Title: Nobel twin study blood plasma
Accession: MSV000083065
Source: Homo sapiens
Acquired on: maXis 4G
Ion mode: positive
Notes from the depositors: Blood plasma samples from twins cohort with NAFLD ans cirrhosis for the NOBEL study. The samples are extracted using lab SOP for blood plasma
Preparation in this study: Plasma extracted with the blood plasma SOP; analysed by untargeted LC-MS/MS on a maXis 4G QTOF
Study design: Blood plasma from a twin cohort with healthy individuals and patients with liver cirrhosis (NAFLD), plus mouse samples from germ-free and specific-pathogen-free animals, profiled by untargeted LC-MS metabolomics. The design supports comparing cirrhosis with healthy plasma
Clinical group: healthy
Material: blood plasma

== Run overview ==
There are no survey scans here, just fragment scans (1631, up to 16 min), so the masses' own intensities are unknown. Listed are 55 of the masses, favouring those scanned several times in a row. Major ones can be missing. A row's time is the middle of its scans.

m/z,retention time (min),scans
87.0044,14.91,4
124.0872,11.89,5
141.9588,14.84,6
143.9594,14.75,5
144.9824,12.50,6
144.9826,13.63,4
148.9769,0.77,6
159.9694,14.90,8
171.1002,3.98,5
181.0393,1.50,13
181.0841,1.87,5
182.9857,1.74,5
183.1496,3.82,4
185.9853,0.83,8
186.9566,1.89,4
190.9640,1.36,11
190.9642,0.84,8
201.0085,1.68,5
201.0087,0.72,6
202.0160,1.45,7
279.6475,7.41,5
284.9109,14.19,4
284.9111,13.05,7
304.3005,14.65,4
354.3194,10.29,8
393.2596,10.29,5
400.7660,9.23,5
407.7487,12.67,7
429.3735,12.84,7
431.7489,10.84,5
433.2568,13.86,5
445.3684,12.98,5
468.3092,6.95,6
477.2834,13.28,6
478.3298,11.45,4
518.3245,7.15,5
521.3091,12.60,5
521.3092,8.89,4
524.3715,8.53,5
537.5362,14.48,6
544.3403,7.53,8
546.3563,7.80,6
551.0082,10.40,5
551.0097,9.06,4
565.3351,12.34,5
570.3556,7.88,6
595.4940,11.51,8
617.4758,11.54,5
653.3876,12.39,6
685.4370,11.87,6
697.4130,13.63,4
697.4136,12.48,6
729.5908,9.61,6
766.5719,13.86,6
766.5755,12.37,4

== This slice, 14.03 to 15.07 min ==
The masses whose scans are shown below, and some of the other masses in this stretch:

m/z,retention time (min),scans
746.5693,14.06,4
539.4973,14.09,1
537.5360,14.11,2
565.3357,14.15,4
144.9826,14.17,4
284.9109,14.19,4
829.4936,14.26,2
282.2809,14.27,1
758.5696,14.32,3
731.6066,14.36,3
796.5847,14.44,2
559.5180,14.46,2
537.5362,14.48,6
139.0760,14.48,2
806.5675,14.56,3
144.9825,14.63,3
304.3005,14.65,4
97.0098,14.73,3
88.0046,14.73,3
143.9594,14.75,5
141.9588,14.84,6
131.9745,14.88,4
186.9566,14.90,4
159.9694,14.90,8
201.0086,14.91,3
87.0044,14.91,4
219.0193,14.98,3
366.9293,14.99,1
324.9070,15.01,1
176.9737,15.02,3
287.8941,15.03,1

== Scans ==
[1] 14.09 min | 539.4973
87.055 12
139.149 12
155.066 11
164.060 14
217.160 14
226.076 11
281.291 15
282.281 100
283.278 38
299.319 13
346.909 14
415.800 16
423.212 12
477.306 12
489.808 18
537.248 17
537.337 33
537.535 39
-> No annotation.

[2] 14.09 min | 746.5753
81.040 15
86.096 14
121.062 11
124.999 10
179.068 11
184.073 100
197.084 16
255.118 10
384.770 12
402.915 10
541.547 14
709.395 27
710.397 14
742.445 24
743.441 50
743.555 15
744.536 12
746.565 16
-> Unassigned.

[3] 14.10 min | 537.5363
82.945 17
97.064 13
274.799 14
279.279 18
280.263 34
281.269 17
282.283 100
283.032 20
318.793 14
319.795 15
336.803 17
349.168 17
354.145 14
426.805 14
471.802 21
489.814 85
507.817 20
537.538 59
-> Best ion formula, uncertain: C34H69N2O2+. A better scan would help confirm this. Much of the strong signal is not assigned to this ion.

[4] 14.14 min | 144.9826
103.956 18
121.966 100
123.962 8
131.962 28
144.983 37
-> Reads as inorganic or metal-containing ion. Confidence 0.80.

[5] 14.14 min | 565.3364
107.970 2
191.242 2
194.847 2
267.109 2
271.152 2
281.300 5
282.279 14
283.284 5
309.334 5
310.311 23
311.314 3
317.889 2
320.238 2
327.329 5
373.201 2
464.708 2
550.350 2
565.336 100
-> Unassigned.

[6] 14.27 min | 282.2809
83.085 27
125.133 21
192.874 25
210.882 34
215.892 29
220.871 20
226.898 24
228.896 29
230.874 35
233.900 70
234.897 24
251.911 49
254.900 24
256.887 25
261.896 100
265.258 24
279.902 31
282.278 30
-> No annotation.

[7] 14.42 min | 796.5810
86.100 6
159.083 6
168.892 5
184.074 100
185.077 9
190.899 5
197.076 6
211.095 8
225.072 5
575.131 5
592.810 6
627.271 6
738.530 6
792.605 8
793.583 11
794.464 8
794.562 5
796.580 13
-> Best ion formula, uncertain: C45H83NO8P+. A better scan would help confirm this. Confidence 0.77.
Peaks: 796.580 precursor | 184.074 C5H15NO4P+

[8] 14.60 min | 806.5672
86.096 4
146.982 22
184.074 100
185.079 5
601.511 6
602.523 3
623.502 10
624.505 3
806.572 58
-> Ion C46H81NO8P+, likely [M+H]+ of C46H80NO8P; structure open. Confidence 0.94. Likely class: Glycerophospholipids.
Peaks: 806.572 precursor | 184.074 C5H15NO4P+ | 86.096 C5H12N+

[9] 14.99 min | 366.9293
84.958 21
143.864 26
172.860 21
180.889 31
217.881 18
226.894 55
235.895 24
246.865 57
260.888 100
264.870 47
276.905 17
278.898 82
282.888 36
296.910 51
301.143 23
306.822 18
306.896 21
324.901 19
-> Reads as inorganic or metal-containing ion. Confidence 0.65.

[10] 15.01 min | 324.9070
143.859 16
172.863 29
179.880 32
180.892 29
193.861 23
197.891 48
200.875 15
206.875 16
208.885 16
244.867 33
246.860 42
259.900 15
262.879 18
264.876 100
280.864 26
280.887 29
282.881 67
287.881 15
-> Reads as inorganic or metal-containing ion. Confidence 0.65.

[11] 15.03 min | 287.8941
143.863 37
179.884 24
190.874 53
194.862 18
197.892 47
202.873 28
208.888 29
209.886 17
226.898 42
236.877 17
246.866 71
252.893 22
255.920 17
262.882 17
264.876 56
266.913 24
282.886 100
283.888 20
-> Reads as inorganic or metal-containing ion. Confidence 0.65.

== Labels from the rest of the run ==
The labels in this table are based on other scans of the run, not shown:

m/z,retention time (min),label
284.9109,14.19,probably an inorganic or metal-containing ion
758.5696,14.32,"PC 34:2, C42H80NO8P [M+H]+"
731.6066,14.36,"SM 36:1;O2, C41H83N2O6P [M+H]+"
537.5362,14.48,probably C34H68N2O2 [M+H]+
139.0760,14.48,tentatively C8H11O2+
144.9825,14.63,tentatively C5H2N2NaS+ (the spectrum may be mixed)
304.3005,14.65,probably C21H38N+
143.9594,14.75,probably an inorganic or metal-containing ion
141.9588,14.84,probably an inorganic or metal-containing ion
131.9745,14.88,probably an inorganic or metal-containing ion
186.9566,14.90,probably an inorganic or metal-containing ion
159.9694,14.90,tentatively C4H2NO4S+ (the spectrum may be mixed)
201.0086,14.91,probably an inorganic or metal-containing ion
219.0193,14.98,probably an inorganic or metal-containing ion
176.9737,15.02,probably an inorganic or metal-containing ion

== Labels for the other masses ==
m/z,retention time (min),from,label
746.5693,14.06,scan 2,unassigned
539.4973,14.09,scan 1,unassigned
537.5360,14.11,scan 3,tentatively C34H69N2O2+ (the spectrum may be mixed)
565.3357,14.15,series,"likely a PEG-type polymer or detergent, in a series 44.026 Da apart in neutral mass"
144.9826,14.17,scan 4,probably an inorganic or metal-containing ion
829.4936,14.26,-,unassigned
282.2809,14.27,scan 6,unassigned
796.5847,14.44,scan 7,tentatively C45H83NO8P+
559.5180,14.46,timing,probably [M+Na]+ of the molecule that gives 537.5362 (C34H68N2O2)
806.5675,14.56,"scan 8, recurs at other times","probably C46H80NO8P [M+H]+ (perhaps background, or a peak's tail)"
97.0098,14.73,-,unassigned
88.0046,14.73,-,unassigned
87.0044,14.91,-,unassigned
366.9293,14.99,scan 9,probably an inorganic or metal-containing ion
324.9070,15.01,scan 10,probably an inorganic or metal-containing ion
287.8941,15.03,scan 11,probably an inorganic or metal-containing ion

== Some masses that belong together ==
- At 14.48 min, 2 masses probably come from one molecule, C34H68N2O2: 537.5362 [M+H]+ and 559.5180 [M+Na]+.